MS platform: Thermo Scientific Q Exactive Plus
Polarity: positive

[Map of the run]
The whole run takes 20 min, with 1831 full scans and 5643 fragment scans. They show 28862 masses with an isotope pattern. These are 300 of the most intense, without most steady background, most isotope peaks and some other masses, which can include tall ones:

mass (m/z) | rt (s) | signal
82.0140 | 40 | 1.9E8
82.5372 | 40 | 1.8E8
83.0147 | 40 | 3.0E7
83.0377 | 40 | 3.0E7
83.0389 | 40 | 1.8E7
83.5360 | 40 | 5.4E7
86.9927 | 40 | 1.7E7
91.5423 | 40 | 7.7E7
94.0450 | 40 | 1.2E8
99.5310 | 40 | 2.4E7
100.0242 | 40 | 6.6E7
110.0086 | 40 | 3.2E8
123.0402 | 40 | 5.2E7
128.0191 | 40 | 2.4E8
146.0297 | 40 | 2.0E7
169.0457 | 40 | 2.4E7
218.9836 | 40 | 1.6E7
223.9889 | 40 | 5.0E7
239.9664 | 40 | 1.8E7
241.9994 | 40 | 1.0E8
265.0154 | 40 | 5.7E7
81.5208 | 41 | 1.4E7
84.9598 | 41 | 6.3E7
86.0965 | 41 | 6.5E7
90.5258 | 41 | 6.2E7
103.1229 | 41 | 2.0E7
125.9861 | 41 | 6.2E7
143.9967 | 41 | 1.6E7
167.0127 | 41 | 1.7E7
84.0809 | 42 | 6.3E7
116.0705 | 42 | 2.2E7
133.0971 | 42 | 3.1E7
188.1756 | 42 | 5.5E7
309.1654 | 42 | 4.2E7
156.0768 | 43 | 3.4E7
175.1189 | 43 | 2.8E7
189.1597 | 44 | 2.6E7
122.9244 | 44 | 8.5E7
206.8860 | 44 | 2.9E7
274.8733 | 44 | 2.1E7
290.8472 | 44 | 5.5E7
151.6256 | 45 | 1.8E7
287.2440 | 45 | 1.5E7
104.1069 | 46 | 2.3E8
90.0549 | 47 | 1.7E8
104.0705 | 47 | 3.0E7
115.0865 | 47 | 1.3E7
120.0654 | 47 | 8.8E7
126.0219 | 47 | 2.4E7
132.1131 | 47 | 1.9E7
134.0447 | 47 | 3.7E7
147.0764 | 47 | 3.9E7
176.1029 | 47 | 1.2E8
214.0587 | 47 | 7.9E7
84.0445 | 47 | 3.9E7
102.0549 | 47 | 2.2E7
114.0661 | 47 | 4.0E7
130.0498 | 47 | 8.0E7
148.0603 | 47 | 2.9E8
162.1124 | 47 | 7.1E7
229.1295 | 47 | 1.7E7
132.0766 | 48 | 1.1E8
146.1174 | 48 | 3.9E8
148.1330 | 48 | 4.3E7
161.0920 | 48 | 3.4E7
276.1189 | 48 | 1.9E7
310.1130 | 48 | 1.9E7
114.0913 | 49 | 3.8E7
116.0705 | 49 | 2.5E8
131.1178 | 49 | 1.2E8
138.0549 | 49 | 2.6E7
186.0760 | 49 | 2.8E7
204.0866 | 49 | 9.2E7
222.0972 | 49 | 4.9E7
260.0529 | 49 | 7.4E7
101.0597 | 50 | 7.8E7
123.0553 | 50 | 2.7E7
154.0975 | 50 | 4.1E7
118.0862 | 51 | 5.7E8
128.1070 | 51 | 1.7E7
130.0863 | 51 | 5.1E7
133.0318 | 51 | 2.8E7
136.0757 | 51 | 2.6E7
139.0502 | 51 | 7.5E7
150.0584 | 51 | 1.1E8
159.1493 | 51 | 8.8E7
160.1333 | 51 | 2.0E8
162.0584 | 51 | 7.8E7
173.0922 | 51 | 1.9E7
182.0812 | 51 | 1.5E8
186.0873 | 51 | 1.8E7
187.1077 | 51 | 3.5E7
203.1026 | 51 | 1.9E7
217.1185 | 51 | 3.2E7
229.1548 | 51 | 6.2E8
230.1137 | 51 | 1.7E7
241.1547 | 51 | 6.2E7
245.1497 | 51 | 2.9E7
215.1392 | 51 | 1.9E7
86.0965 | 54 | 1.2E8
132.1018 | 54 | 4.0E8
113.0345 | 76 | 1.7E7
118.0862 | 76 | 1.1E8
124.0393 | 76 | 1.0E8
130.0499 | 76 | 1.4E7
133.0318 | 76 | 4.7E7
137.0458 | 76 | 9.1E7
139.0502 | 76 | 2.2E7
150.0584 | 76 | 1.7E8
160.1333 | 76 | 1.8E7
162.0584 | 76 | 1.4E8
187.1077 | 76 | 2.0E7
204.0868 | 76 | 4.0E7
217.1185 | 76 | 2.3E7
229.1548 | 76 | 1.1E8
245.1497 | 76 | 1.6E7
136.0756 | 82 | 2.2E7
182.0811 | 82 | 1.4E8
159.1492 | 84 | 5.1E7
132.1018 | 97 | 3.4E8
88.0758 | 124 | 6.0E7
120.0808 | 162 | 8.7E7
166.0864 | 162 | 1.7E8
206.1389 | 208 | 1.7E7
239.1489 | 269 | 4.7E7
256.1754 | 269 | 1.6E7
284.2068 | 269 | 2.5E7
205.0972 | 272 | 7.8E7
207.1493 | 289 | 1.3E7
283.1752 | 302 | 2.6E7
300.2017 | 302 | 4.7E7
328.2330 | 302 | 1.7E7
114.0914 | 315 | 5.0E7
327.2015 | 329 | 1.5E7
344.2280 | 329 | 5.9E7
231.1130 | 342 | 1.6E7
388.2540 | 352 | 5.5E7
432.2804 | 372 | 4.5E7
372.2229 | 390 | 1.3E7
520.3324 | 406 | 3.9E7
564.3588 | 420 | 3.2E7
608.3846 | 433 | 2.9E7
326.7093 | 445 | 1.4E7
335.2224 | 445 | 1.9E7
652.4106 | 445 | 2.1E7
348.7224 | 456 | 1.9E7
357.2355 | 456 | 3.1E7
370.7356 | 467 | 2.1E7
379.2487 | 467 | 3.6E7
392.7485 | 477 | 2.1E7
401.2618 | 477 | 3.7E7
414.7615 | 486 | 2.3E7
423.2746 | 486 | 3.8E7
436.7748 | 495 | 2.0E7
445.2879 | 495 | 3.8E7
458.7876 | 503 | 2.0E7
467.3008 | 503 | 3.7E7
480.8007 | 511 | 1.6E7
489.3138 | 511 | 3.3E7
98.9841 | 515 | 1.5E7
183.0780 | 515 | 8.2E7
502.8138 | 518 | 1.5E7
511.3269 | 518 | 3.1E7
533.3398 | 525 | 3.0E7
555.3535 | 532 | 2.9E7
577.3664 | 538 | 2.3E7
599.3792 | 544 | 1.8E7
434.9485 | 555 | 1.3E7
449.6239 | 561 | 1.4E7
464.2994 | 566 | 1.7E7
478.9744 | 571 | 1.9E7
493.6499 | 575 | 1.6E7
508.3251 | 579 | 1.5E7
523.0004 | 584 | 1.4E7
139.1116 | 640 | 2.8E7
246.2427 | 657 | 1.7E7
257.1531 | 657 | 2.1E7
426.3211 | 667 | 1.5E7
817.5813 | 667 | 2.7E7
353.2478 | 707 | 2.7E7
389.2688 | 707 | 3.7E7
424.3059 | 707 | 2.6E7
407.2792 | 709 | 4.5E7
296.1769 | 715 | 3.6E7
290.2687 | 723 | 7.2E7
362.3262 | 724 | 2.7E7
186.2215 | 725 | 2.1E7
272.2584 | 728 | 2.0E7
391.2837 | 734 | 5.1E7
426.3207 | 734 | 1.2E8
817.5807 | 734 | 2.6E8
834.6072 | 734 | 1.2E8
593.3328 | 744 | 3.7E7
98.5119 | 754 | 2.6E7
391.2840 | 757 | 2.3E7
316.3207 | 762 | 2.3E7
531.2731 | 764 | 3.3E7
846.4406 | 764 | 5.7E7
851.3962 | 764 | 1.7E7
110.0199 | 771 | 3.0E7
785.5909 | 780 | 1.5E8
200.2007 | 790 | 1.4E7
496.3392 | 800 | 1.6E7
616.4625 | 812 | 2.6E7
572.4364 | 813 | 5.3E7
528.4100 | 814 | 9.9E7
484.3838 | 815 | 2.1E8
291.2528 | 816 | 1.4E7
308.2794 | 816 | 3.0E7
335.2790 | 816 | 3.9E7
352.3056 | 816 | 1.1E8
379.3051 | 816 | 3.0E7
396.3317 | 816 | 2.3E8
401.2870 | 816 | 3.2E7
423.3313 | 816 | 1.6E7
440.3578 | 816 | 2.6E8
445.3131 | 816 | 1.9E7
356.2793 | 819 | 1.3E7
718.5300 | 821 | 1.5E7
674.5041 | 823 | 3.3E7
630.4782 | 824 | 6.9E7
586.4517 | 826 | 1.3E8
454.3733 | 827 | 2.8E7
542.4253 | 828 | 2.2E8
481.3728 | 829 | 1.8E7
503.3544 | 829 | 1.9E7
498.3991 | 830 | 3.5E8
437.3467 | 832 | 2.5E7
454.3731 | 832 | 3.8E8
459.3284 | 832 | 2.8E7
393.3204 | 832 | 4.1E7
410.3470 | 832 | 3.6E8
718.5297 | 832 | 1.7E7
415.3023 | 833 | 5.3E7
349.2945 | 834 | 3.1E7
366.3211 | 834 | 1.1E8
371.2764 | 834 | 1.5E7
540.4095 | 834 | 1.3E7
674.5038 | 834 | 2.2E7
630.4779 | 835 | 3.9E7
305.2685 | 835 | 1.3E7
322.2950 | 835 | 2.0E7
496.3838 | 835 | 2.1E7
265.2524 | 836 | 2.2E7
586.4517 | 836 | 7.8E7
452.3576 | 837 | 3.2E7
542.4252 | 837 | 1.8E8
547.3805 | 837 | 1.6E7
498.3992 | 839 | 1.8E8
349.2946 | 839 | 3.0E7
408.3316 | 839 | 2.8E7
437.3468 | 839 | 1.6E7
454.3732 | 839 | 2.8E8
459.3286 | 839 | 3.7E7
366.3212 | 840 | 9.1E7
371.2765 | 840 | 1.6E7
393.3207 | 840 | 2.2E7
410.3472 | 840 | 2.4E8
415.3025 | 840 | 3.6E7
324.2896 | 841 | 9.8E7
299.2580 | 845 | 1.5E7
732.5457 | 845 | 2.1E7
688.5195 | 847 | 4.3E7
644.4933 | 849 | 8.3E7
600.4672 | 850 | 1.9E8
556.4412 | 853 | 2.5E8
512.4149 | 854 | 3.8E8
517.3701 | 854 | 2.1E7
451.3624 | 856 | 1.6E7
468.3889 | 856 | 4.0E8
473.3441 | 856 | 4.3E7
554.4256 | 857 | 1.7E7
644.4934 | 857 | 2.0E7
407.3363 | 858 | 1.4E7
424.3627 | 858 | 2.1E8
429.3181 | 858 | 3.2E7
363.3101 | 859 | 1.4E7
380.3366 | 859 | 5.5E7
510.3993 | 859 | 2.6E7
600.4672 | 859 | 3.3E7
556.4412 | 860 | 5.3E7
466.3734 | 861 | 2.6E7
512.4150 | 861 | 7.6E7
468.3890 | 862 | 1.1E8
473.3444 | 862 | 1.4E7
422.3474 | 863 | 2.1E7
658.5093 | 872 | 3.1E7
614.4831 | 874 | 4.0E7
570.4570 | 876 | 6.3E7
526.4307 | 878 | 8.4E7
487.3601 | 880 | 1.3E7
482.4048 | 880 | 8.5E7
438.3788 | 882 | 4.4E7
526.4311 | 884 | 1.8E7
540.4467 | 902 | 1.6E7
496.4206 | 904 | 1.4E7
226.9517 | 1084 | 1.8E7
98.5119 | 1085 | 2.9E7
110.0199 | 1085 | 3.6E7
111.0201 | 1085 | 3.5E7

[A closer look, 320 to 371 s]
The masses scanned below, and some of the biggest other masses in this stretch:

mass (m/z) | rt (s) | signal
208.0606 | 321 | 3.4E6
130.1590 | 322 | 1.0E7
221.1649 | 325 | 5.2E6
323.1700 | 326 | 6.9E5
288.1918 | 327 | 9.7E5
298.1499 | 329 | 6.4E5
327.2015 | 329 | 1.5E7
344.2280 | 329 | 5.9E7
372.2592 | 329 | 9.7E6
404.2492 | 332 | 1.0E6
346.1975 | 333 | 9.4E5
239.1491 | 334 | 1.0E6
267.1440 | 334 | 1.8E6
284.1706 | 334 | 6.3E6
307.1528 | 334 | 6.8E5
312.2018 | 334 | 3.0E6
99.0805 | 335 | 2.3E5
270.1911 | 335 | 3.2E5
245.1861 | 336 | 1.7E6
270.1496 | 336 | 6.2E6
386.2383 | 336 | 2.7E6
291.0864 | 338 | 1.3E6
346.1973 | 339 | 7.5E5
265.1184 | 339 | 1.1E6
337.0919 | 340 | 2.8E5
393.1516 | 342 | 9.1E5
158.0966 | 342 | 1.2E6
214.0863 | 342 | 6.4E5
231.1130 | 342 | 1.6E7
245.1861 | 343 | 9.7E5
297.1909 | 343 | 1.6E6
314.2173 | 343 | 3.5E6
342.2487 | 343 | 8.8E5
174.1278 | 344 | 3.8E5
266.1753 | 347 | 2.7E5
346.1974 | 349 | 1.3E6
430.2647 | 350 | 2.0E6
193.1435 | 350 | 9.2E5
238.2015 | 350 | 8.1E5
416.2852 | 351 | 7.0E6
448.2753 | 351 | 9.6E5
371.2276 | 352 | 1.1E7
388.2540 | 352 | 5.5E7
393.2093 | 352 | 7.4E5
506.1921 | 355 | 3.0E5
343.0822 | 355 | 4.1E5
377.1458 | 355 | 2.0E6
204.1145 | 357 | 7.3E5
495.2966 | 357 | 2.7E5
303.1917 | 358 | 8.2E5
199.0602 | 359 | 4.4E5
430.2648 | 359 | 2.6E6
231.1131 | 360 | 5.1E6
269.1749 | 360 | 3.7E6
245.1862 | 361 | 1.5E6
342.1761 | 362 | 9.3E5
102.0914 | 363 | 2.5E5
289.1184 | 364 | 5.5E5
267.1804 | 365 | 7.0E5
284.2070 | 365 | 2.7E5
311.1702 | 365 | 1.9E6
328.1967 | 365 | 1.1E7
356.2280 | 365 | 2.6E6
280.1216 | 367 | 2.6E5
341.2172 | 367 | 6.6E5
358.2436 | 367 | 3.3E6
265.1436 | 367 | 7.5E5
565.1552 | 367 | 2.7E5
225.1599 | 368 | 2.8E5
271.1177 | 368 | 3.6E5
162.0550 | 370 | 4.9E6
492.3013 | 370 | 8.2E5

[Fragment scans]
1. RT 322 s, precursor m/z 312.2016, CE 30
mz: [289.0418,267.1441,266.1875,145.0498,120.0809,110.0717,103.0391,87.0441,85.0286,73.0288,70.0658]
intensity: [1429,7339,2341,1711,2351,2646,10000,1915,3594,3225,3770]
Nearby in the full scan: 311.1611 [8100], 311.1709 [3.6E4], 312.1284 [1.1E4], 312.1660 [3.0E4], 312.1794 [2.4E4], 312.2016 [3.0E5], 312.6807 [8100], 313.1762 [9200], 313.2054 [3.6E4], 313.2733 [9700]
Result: Ion formula C13H30NO7+; adduct and structure open. A better scan would help confirm this. (p = 0.98).
Peak formulas, by exact mass: 73.0288 C3H5O2+; 85.0286 C4H5O2+; 87.0441 C4H7O2+; 103.0391 C4H7O3+; 145.0498 C6H9O4+; 267.1441 C11H23O7+ loss of C2H7N

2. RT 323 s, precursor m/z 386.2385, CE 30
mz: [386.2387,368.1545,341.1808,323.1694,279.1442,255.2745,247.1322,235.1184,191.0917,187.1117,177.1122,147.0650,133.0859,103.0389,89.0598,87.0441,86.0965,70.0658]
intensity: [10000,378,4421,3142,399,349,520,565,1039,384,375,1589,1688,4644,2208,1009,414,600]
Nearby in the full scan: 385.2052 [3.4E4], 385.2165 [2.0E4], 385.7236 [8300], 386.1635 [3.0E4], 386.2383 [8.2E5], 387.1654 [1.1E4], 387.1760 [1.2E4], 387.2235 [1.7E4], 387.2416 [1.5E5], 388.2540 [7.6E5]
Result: C16H36NO9+; most likely C16H32O9 as [M+NH4]+. No structure assigned. (p = 0.85).
Peak formulas, by exact mass: 87.0441 C4H7O2+; 89.0598 C4H9O2+; 103.0389 C4H7O3+; 147.0650 C6H11O4+; 177.1122 C8H17O4+; 187.1117 C13H15O+; 191.0917 C8H15O5+; 323.1694 C14H27O8+; 341.1808 C14H29O9+ loss of C2H7N; 386.2387 precursor

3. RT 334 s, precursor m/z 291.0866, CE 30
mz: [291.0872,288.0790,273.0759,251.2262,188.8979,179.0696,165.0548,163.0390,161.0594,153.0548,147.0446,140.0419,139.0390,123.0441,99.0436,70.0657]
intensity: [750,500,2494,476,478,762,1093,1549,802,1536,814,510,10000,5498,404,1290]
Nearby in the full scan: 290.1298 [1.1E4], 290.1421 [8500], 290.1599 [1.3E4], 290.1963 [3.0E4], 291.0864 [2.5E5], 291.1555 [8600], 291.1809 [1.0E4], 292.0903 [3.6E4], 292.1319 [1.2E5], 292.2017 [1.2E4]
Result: Losses from the precursor: H2O to 273.0759. Low-mass fragments fit 153.0548 C8H9O3+, 139.0390 C7H7O3+, 123.0441 C7H7O2+, 70.0657 C4H8N+.

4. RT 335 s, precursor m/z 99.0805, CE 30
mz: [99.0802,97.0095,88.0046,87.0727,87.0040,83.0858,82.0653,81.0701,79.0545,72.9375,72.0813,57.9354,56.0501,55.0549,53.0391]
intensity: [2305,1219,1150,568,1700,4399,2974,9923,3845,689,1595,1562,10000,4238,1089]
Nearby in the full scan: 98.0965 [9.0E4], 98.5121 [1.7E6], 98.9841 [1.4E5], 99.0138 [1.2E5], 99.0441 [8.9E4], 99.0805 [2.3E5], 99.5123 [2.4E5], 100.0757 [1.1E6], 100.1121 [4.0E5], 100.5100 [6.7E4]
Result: C6H11O+; most likely C6H10O as [M+H]+. No structure assigned. The spectrum may be mixed.

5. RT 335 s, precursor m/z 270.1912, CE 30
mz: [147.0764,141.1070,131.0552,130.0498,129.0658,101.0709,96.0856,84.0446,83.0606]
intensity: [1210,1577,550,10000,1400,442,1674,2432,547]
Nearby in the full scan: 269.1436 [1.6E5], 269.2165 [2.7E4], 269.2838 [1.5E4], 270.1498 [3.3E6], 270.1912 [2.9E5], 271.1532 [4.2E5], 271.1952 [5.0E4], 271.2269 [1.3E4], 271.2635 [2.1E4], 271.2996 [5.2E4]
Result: Ion formula probably C11H28NO6+. (p = 0.83) The spectrum may be mixed.

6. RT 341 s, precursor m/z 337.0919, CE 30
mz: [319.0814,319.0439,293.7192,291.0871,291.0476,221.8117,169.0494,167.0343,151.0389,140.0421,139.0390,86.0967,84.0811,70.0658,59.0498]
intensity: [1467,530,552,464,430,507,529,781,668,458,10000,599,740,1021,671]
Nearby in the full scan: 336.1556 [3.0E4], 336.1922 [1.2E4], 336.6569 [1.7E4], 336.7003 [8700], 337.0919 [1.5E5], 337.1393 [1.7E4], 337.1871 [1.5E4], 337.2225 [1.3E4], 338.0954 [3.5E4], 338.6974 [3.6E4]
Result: Ranked ion formulas (unconfirmed): C17H13N4O4+, score 0.13. Losses from the precursor: H2O to 319.0814. Low-mass fragments fit 139.0390 C7H7O3+, 86.0967 C5H12N+, 84.0811 C5H10N+, 70.0658 C4H8N+, 59.0498 C3H7O+.

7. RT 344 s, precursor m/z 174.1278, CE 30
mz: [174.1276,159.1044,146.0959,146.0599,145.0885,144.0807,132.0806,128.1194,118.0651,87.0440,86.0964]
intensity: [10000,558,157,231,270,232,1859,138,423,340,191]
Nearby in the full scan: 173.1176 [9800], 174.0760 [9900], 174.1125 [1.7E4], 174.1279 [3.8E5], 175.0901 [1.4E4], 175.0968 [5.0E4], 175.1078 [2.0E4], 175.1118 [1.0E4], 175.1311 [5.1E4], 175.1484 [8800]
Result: [M+H]+ of C12H15N; probably 2,2,4-Trimethyl-1,2-dihydroquinoline, CC1=CC(C)(C)Nc2ccccc21 or a near isomer. (p = 0.70). Class: Quinolines and derivatives.
Structure candidates for C12H15N [M+H]+, most likely first: 2,2,4-Trimethyl-1,2-dihydroquinoline, CC1=CC(C)(C)Nc2ccccc21, p=0.42; something else, p=0.58
Peak formulas, by exact mass: 86.0964 C5H12N+ loss of C7H4; 118.0651 C8H8N+ loss of C4H8; 132.0806 C9H10N+ loss of C3H6; 144.0807 C10H10N+ loss of C2H6; 145.0885 C10H11N+•; 146.0959 C10H12N+ loss of C2H4; 159.1044 C11H13N+•; 174.1276 precursor

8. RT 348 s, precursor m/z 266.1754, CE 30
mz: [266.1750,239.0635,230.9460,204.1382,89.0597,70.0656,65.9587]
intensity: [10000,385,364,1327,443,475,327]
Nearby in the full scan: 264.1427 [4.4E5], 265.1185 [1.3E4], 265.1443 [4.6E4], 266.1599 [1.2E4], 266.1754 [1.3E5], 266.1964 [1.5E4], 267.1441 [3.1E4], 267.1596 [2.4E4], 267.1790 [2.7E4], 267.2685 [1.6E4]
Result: Ion formula probably C15H24NO3+. (p = 0.77).
Peak formulas, by exact mass: 70.0656 C4H8N+; 204.1382 C13H18NO+ loss of C2H6O2; 266.1750 precursor

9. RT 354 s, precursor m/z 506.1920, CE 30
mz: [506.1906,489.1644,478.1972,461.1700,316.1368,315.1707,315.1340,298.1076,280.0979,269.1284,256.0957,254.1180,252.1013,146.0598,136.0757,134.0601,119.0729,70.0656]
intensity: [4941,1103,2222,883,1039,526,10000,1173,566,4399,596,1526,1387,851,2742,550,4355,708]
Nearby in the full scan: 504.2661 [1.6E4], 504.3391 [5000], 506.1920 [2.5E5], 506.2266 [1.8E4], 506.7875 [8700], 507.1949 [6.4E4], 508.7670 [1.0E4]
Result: C27H28N3O7+; most likely C27H27N3O7 as [M+H]+. No structure assigned. (p = 0.97). Class: Carboxylic acids and derivatives.
Structure candidates for C27H27N3O7 [M+H]+, most likely first: NC1Cc2ccc(O)c(c2)Oc2ccc(cc2)CC(C(=O)O)NC(=O)C(Cc2ccc(O)cc2)NC1=O (in silico), p=0.14; NC1Cc2ccc(cc2)Oc2cc(ccc2O)CC(C(=O)O)N=C(O)C(Cc2ccc(O)cc2)N=C1O (in silico), p=0.03; something else, p=0.83
Peak formulas, by exact mass: 70.0656 C4H8N+; 119.0729 C8H9N+•; 134.0601 C8H8NO+; 136.0757 C8H10NO+; 146.0598 C9H8NO+; 252.1013 C16H14NO2+; 254.1180 C16H16NO2+; 269.1284 C16H17N2O2+; 280.0979 C17H14NO3+; 298.1076 C17H16NO4+; 315.1340 C17H19N2O4+; 315.1707 C18H23N2O3+; 461.1700 C26H25N2O6+ loss of CH3NO; 478.1972 C26H28N3O6+ loss of CO; 489.1644 C27H25N2O7+ loss of NH3; 506.1906 precursor

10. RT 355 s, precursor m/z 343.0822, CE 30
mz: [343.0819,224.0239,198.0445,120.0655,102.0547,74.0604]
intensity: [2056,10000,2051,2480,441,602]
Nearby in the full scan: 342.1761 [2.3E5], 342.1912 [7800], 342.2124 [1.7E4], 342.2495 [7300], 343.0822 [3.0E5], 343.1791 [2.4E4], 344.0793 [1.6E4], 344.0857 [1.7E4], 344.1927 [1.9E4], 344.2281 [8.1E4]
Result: Low-mass fragments fit 120.0655 C4H10NO3+, 74.0604 C3H8NO+.

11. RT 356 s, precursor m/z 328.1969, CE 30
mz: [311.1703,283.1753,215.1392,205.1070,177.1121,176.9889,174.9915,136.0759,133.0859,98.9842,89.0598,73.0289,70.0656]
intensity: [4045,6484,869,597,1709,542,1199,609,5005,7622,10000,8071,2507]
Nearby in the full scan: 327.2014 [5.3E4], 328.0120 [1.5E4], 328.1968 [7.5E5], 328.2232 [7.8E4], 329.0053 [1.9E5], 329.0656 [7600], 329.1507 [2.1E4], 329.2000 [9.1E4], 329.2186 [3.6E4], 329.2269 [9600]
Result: Ion formula C13H30NO8+; adduct and structure open. (p = 0.97).
Peak formulas, by exact mass: 73.0289 C3H5O2+; 89.0598 C4H9O2+; 177.1121 C8H17O4+; 283.1753 C12H27O7+ loss of CH3NO; 311.1703 C13H27O8+ loss of NH3

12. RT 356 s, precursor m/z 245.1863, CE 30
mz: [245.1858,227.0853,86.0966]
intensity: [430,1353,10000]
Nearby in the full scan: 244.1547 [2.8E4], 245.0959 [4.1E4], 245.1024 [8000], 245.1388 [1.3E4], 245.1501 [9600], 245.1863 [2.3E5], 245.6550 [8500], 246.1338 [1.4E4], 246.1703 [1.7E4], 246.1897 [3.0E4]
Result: Ion formula C12H25N2O3+; adduct and structure open. (p = 1.00). Class: Carboxylic acids and derivatives. May be an in-source fragment.
Peak formulas, by exact mass: 86.0966 C5H12N+; 245.1858 precursor

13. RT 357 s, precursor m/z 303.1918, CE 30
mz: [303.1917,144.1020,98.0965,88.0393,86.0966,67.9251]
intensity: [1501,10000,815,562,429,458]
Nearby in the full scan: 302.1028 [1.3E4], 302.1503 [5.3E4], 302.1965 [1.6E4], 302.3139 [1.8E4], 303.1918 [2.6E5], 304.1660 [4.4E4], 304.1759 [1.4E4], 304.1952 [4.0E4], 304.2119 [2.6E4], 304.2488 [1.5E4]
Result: C14H27N2O5+; most likely C14H26N2O5 as [M+H]+. No structure assigned. (p = 0.97).
Peak formulas, by exact mass: 86.0966 C5H12N+; 88.0393 C3H6NO2+; 98.0965 C6H12N+; 144.1020 C7H14NO2+; 303.1917 precursor

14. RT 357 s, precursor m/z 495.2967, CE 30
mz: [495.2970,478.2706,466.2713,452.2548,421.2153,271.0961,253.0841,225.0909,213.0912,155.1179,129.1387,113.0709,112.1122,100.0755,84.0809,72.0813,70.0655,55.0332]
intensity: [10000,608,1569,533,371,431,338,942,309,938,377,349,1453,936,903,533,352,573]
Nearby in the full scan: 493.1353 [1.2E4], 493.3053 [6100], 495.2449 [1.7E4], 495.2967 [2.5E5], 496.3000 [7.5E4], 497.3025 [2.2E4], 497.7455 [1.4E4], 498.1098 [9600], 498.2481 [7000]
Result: C28H39N4O4+; most likely C28H38N4O4 as [M+H]+. No structure assigned. (p = 0.93). Class: Macrolactams.
Structure candidates for C28H38N4O4 [M+H]+, most likely first: O=C1CC2NCCCNCCCCN(CCCN1)C(=O)CCc1ccc(O)c(c1)Oc1ccc2cc1 (in silico), p=0.17; O=C1CC2NCCCNCCCCN(CCCN1)C(=O)C(Cc1ccc(O)cc1)c1cc2ccc1O (in silico), p=0.03; something else, p=0.80
Peak formulas, by exact mass: 70.0655 C4H8N+; 72.0813 C4H10N+; 84.0809 C5H10N+; 100.0755 C5H10NO+; 112.1122 C7H14N+; 113.0709 C5H9N2O+; 129.1387 C7H17N2+; 155.1179 C8H15N2O+; 213.0912 C14H13O2+; 225.0909 C15H13O2+; 253.0841 C14H11N3O2+•; 271.0961 C16H15O4+; 452.2548 C26H34N3O4+ loss of C2H5N; 466.2713 C27H36N3O4+ loss of CH3N; 478.2706 C28H36N3O4+ loss of NH3; 495.2970 precursor

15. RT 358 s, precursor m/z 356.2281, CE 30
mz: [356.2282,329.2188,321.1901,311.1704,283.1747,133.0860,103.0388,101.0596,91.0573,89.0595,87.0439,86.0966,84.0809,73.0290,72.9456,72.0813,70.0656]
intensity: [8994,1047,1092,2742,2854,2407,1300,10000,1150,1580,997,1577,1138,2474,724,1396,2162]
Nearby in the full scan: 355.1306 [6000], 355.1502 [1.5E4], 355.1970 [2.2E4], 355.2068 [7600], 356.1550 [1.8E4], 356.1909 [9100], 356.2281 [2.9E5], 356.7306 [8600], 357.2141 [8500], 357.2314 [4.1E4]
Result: Ion formula C15H34NO8+; adduct and structure open. (p = 0.98).
Peak formulas, by exact mass: 73.0290 C3H5O2+; 87.0439 C4H7O2+; 89.0595 C4H9O2+; 101.0596 C5H9O2+; 103.0388 C4H7O3+; 283.1747 C12H27O7+ loss of C3H7NO; 311.1704 C13H27O8+ loss of C2H7N; 321.1901 C15H29O7+ loss of H2O + NH3; 356.2282 precursor

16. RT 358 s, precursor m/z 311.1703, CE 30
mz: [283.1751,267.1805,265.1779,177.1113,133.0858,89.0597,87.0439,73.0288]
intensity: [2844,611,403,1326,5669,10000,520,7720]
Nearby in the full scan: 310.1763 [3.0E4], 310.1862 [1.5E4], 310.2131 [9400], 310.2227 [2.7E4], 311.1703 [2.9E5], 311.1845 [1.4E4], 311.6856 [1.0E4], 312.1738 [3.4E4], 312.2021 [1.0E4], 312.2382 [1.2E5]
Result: Elutes with scan 11, whose fragments include this mass, so it may be a piece broken off in the ion source. Without that clue: Likely O=COCCOCCOCCOCCOCCOCCO (C13H26O8, [M+H]+). (p = 0.71).
Structure candidates for C13H26O8 [M+H]+, most likely first: O=COCCOCCOCCOCCOCCOCCO, p=0.71; O=C(O)CCOCCOCCOCCOCCOCCO, p=0.03; something else, p=0.26
Peak formulas, by exact mass: 73.0288 C3H5O2+; 87.0439 C4H7O2+; 89.0597 C4H9O2+ (piece *CCOCCO); 177.1113 C8H17O4+ (piece *CCOCCOCCOCCO); 267.1805 C12H27O6+ loss of CO2; 283.1751 C12H27O7+ loss of CO

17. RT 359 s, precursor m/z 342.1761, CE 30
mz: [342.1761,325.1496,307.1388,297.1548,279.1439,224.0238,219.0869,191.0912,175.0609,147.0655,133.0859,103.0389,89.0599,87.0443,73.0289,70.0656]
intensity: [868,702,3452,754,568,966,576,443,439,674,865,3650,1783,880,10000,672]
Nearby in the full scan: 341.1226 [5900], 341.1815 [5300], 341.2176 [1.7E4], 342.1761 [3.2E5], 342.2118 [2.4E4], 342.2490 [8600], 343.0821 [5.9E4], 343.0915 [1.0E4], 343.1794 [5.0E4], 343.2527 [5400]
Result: Ion formula C13H28NO9+; adduct and structure open. (p = 0.98).
Peak formulas, by exact mass: 73.0289 C3H5O2+; 87.0443 C4H7O2+; 89.0599 C4H9O2+; 103.0389 C4H7O3+; 147.0655 C6H11O4+; 175.0609 C7H11O5+; 191.0912 C8H15O5+; 279.1439 C12H23O7+ loss of CH5NO2; 297.1548 C12H25O8+ loss of CH3NO; 307.1388 C13H23O8+ loss of H2O + NH3; 325.1496 C13H25O9+ loss of NH3; 342.1761 precursor

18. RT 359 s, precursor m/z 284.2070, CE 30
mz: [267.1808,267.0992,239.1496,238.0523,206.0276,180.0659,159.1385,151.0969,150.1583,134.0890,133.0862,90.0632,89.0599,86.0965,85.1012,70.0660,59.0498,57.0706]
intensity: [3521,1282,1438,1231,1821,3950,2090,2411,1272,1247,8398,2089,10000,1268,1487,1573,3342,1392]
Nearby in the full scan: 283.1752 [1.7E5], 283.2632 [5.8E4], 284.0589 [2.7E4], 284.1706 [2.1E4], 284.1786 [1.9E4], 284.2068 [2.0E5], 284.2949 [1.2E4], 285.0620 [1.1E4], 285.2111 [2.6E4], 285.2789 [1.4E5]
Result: Ion formula C12H30NO6+; adduct and structure open. Another ion of the same compound would help confirm this. (p = 0.98).
Peak formulas, by exact mass: 57.0706 C4H9+; 59.0498 C3H7O+; 85.1012 C6H13+; 89.0599 C4H9O2+; 151.0969 C6H15O4+; 159.1385 C9H19O2+; 239.1496 C10H23O6+ loss of C2H7N; 267.1808 C12H27O6+ loss of NH3

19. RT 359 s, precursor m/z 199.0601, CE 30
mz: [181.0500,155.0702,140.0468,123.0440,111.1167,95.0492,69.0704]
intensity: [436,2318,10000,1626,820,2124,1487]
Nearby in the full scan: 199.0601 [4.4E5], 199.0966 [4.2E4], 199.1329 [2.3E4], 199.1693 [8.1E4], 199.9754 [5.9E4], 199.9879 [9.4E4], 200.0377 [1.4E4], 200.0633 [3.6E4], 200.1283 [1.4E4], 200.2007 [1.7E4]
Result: Formula C9H10O5, ion [M+H]+. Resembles Syringic acid (COc1cc(C(=O)O)cc(OC)c1O) but not peak for peak; possibly an isomer. (Benzenoids / Benzene and substituted derivatives).
Peak formulas, by exact mass: 95.0492 C6H7O+; 123.0440 C7H7O2+ loss of C2H4O3; 140.0468 C7H8O3+•; 155.0702 C8H11O3+ loss of CO2; 181.0500 C9H9O4+ loss of H2O

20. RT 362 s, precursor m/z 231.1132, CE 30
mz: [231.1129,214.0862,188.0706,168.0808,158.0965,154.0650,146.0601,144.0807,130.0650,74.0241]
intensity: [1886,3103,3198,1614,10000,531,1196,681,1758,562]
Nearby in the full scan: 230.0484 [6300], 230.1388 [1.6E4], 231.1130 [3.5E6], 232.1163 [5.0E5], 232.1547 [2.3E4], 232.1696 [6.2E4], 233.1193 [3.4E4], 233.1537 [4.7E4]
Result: Putatively Tetrahydroharman-3-carboxylic acid (C13H14N2O2, [M+H]+): CC1NC(C(=O)O)Cc2c1[nH]c1ccccc21 No standard was run, so an isomer is possible. Class: Alkaloids and derivatives / Harmala alkaloids.
Peak formulas, by exact mass: 74.0241 C2H4NO2+; 130.0650 C9H8N+ indolylmethyl (quinolinium); 144.0807 C10H10N+ loss of C3H5NO2; 146.0601 C9H8NO+ loss of C4H7NO; 154.0650 C11H8N+ loss of C2H7NO2; 158.0965 C11H12N+ loss of C2H3NO2; 168.0808 C12H10N+ loss of CH5NO2; 188.0706 C11H10NO2+ loss of C2H5N; 214.0862 C13H12NO2+ loss of NH3; 231.1129 precursor

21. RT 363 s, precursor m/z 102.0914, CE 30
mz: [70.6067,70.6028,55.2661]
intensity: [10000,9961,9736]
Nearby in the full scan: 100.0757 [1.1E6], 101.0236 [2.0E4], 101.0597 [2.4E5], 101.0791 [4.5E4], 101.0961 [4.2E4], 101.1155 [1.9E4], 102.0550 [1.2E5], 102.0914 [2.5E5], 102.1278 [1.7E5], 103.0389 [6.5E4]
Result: Ion formula probably C5H12NO+. Another ion of the same compound would help confirm this. Much of the strong signal is not assigned to this ion. The spectrum may be mixed.

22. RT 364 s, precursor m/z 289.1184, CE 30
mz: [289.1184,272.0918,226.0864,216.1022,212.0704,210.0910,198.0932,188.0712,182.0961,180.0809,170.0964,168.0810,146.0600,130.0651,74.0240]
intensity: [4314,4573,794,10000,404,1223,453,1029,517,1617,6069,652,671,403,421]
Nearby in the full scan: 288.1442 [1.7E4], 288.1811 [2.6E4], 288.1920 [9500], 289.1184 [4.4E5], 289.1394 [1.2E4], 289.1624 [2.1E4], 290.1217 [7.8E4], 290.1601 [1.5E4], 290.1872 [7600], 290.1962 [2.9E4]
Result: Tentatively O=C(O)CCC1NC(C(=O)O)Cc2c1[nH]c1ccccc21 (C15H16N2O4, [M+H]+). (p = 0.59).
Structure candidates for C15H16N2O4 [M+H]+, most likely first: O=C(O)CCC1NC(C(=O)O)Cc2c1[nH]c1ccccc21, p=0.59; O=C(O)CCC1(C(=O)O)NCCc2c1[nH]c1ccccc21, p=0.04; something else, p=0.37
Peak formulas, by exact mass: 74.0240 C2H4NO2+; 130.0651 C9H8N+; 146.0600 C9H8NO+; 168.0810 C12H10N+; 170.0964 C12H12N+; 180.0809 C13H10N+; 182.0961 C13H12N+; 188.0712 C11H10NO2+; 210.0910 C14H12NO+ loss of CH5NO3; 212.0704 C13H10NO2+ loss of C2H7NO2; 216.1022 C13H14NO2+ loss of C2H3NO2; 226.0864 C14H12NO2+ loss of CH5NO2; 272.0918 C15H14NO4+ loss of NH3; 289.1184 precursor

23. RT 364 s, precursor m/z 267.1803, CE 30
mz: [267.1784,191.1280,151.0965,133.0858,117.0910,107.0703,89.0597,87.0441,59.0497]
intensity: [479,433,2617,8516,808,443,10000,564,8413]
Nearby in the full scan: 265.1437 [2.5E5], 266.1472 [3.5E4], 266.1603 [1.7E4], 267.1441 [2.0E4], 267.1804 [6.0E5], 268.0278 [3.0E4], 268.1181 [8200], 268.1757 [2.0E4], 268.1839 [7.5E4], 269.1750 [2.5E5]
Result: C12H27O6+; most likely C12H26O6 as [M+H]+. No structure assigned. (p = 0.97).
Structure candidates for C12H26O6 [M+H]+, most likely first: CC(O)COCCOCCOCCOCC(C)O, p=0.08; CC(CO)OCCOCCOCCOC(C)CO, p=0.05; OCCCOCCOCCOCCOCCCO, p=0.05; CC(CO)OCC(C)OCCOCCOCCO (in silico), p=0.04; CC(O)COC(C)COCCOCCOCCO (in silico), p=0.03; something else, p=0.75
Peak formulas, by exact mass: 59.0497 C3H7O+; 87.0441 C4H7O2+; 89.0597 C4H9O2+; 107.0703 C4H11O3+; 117.0910 C6H13O2+; 151.0965 C6H15O4+; 191.1280 C9H19O4+ loss of C3H8O2; 267.1784 precursor

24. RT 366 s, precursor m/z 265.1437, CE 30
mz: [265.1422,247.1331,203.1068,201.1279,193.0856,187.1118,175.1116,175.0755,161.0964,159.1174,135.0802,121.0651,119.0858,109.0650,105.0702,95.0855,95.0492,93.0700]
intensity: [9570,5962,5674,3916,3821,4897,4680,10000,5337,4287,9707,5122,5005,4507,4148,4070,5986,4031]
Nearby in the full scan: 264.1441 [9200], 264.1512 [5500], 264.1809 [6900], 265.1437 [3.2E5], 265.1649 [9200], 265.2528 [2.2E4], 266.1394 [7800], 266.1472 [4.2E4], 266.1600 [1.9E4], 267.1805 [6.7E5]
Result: Ion formula C15H21O4+; adduct and structure open. (p = 1.00).
Peak formulas, by exact mass: 93.0700 C7H9+; 95.0492 C6H7O+; 95.0855 C7H11+; 105.0702 C8H9+; 109.0650 C7H9O+; 119.0858 C9H11+; 121.0651 C8H9O+; 135.0802 C9H11O+; 159.1174 C12H15+; 161.0964 C11H13O+; 175.0755 C11H11O2+ loss of C4H10O2; 175.1116 C12H15O+ loss of C3H6O3; 187.1118 C13H15O+ loss of C2H6O3; 193.0856 C11H13O3+ loss of C4H8O; 201.1279 C14H17O+ loss of CH2O2 + H2O; 203.1068 C13H15O2+ loss of C2H6O2; 247.1331 C15H19O3+ loss of H2O; 265.1422 precursor

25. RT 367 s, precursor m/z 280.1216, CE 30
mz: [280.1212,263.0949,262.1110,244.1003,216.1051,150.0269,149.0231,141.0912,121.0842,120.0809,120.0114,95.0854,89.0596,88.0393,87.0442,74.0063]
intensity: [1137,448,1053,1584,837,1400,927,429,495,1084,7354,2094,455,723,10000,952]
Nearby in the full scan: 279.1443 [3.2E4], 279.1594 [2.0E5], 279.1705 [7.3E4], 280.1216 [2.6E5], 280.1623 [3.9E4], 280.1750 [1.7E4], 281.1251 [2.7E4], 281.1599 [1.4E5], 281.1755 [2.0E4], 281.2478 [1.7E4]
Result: C11H22NO5S+; most likely C11H21NO5S as [M+H]+. No structure assigned. (p = 0.95). Class: Carboxylic acids and derivatives.
Peak formulas, by exact mass: 74.0063 C2H4NS+; 87.0442 C4H7O2+; 88.0393 C3H6NO2+; 89.0596 C4H9O2+; 95.0854 C7H11+; 120.0114 C3H6NO2S+; 120.0809 C8H10N+; 141.0912 C8H13O2+; 149.0231 C8H5O3+; 216.1051 C10H18NO2S+ loss of CH2O2 + H2O; 244.1003 C11H18NO3S+ loss of 2 H2O; 262.1110 C11H20NO4S+ loss of H2O; 263.0949 C11H19O5S+ loss of NH3; 280.1212 precursor

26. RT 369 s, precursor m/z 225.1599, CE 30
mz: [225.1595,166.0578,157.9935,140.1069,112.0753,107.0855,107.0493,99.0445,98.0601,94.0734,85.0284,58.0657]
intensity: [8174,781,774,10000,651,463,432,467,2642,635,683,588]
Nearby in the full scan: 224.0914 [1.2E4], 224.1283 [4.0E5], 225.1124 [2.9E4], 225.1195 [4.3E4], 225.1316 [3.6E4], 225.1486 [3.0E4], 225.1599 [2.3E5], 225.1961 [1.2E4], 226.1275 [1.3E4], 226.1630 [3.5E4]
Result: Ion formula C12H21N2O2+; adduct and structure open. (p = 0.99).
Peak formulas, by exact mass: 58.0657 C3H8N+; 85.0284 C4H5O2+; 98.0601 C5H8NO+; 99.0445 C5H7O2+; 107.0493 C7H7O+; 107.0855 C8H11+; 112.0753 C6H10NO+; 140.1069 C8H14NO+ loss of C4H7NO; 225.1595 precursor

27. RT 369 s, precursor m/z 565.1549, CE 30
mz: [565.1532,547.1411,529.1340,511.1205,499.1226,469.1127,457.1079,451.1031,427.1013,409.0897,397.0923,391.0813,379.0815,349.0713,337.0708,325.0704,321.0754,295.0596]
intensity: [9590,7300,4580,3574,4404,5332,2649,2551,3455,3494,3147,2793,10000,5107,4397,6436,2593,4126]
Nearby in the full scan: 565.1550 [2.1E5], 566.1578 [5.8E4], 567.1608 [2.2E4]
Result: Ion formula C26H29O14+; adduct and structure open. (p = 1.00). Class: Flavonoids.
Peak formulas, by exact mass: 295.0596 C17H11O5+; 321.0754 C19H13O5+; 325.0704 C18H13O6+; 337.0708 C19H13O6+; 397.0923 C21H17O8+; 427.1013 C22H19O9+; 451.1031 C24H19O9+; 469.1127 C24H21O10+; 499.1226 C25H23O11+; 529.1340 C26H25O12+ loss of 2 H2O; 565.1532 precursor

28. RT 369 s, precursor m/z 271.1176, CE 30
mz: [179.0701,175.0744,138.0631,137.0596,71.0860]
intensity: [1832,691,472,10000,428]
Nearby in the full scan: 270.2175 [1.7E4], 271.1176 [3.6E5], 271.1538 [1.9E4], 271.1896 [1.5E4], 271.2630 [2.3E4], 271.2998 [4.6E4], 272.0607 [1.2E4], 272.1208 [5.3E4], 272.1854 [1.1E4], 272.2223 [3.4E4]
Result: C13H19O6+; most likely C13H18O6 as [M+H]+. No structure assigned. (p = 0.99).
Structure candidates for C13H18O6 [M+H]+, most likely first: COc1cc(CCC(=O)OCC(O)CO)ccc1O (in silico), p=0.10; COc1ccc(CCC(=O)OCC(O)CO)cc1O (in silico), p=0.03; COc1cc(CCC(=O)OC(CO)CO)ccc1O (in silico), p=0.03; something else, p=0.84
Peak formulas, by exact mass: 71.0860 C5H11+; 137.0596 C8H9O2+; 179.0701 C10H11O3+ loss of C3H8O3

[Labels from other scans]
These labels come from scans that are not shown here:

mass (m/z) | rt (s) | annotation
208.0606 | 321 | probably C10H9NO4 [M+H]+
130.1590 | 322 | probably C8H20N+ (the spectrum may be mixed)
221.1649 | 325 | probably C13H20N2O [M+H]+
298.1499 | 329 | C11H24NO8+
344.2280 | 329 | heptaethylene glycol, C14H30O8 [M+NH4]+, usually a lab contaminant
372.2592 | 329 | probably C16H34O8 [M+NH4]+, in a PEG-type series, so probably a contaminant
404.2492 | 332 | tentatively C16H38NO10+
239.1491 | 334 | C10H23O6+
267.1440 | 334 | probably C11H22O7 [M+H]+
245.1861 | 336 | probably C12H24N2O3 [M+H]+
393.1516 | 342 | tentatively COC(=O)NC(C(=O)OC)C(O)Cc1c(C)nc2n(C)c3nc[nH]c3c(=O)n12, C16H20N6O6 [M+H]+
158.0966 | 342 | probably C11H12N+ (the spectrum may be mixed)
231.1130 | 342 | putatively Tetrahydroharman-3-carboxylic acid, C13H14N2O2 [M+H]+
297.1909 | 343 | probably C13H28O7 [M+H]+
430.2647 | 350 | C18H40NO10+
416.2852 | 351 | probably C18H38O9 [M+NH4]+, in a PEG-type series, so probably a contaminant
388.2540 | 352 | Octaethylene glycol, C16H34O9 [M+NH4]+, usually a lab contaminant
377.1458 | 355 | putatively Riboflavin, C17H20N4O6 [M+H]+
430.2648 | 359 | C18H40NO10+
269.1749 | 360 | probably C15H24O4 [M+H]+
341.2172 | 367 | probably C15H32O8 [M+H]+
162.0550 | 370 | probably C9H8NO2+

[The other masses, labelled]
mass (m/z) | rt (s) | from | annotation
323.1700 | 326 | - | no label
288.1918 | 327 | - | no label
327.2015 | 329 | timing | probably [M+H]+ of the molecule that gives 344.2280 (heptaethylene glycol), usually a lab contaminant
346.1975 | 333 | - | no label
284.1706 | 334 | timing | probably [M+NH4]+ of the molecule that gives 267.1440 (C11H22O7)
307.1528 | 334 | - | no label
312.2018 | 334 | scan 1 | probably C13H30NO7+
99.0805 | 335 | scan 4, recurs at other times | probably C6H10O [M+H]+ (the spectrum may be mixed) (perhaps background, or a peak's tail)
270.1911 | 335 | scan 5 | tentatively C11H28NO6+ (the spectrum may be mixed)
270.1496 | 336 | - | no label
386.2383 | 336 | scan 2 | probably C16H32O9 [M+NH4]+
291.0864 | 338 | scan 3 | no label
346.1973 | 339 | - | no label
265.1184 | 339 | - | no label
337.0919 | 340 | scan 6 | no label
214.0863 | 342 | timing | probably [M+H-NH3]+ of the molecule that gives 231.1130 (putatively Tetrahydroharman-3-carboxylic acid)
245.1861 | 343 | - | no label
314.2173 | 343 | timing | probably [M+NH4]+ of the molecule that gives 297.1909 (C13H28O7)
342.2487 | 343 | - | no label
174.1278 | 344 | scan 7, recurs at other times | likely 2,2,4-Trimethyl-1,2-dihydroquinoline or an isomer, C12H15N [M+H]+, usually a lab contaminant (perhaps background, or a peak's tail)
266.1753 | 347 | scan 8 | tentatively C15H24NO3+
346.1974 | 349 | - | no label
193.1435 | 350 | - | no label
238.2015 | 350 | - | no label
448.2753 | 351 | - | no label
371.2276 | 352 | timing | probably [M+H]+ of the molecule that gives 388.2540 (Octaethylene glycol), usually a lab contaminant
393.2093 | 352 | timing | probably [M+Na]+ of the molecule that gives 388.2540 (Octaethylene glycol), usually a lab contaminant
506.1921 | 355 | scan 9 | probably C27H27N3O7 [M+H]+
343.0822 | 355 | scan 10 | no label
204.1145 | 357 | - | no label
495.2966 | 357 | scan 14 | probably C28H38N4O4 [M+H]+
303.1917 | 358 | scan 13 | probably C14H26N2O5 [M+H]+
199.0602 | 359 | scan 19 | tentatively Syringic acid or an isomer, C9H10O5 [M+H]+
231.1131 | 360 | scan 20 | putatively Tetrahydroharman-3-carboxylic acid, C13H14N2O2 [M+H]+
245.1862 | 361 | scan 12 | C12H25N2O3+
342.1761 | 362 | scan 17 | C13H28NO9+
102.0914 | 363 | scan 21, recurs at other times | tentatively C5H12NO+ (the spectrum may be mixed) (perhaps background, or a peak's tail)
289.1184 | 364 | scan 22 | tentatively O=C(O)CCC1NC(C(=O)O)Cc2c1[nH]c1ccccc21, C15H16N2O4 [M+H]+
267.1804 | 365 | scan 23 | probably C12H26O6 [M+H]+
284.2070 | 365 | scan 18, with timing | probably [M+NH4]+ of the molecule that gives 267.1804 (C12H26O6)
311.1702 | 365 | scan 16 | likely O=COCCOCCOCCOCCOCCOCCO, C13H26O8 [M+H]+, usually a lab contaminant
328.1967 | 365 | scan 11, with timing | probably [M+NH4]+ of the molecule that gives 311.1702 (likely O=COCCOCCOCCOCCOCCOCCO), usually a lab contaminant
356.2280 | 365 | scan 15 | C15H34NO8+
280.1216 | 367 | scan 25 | probably C11H21NO5S [M+H]+
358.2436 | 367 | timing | probably [M+NH4]+ of the molecule that gives 341.2172 (C15H32O8)
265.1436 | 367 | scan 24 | C15H21O4+
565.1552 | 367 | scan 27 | C26H29O14+
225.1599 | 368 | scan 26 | C12H21N2O2+
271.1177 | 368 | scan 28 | probably C13H18O6 [M+H]+
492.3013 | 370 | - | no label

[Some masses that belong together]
- At 329 s, 2 masses probably come from one molecule, heptaethylene glycol (C14H30O8), usually a lab contaminant: 344.2280 [M+NH4]+ and 327.2015 [M+H]+.
- At 334 s, 2 masses probably come from one molecule, C11H22O7: 267.1440 [M+H]+ and 284.1706 [M+NH4]+.
- At 342 s, 2 masses probably come from one molecule, putatively Tetrahydroharman-3-carboxylic acid (C13H14N2O2): 231.1130 [M+H]+ and 214.0863 [M+H-NH3]+.
- At 343 s, 2 masses probably come from one molecule, C13H28O7: 297.1909 [M+H]+ and 314.2173 [M+NH4]+.
- At 352 s, 3 masses probably come from one molecule, Octaethylene glycol (C16H34O9), usually a lab contaminant: 388.2540 [M+NH4]+, 371.2276 [M+H]+ and 393.2093 [M+Na]+.
- At 365 s, 2 masses probably come from one molecule, likely O=COCCOCCOCCOCCOCCOCCO (C13H26O8), usually a lab contaminant: 311.1702 [M+H]+ and 328.1967 [M+NH4]+.
- At 365 s, 2 masses probably come from one molecule, C12H26O6: 267.1804 [M+H]+ and 284.2070 [M+NH4]+.
- At 367 s, 2 masses probably come from one molecule, C15H32O8: 341.2172 [M+H]+ and 358.2436 [M+NH4]+.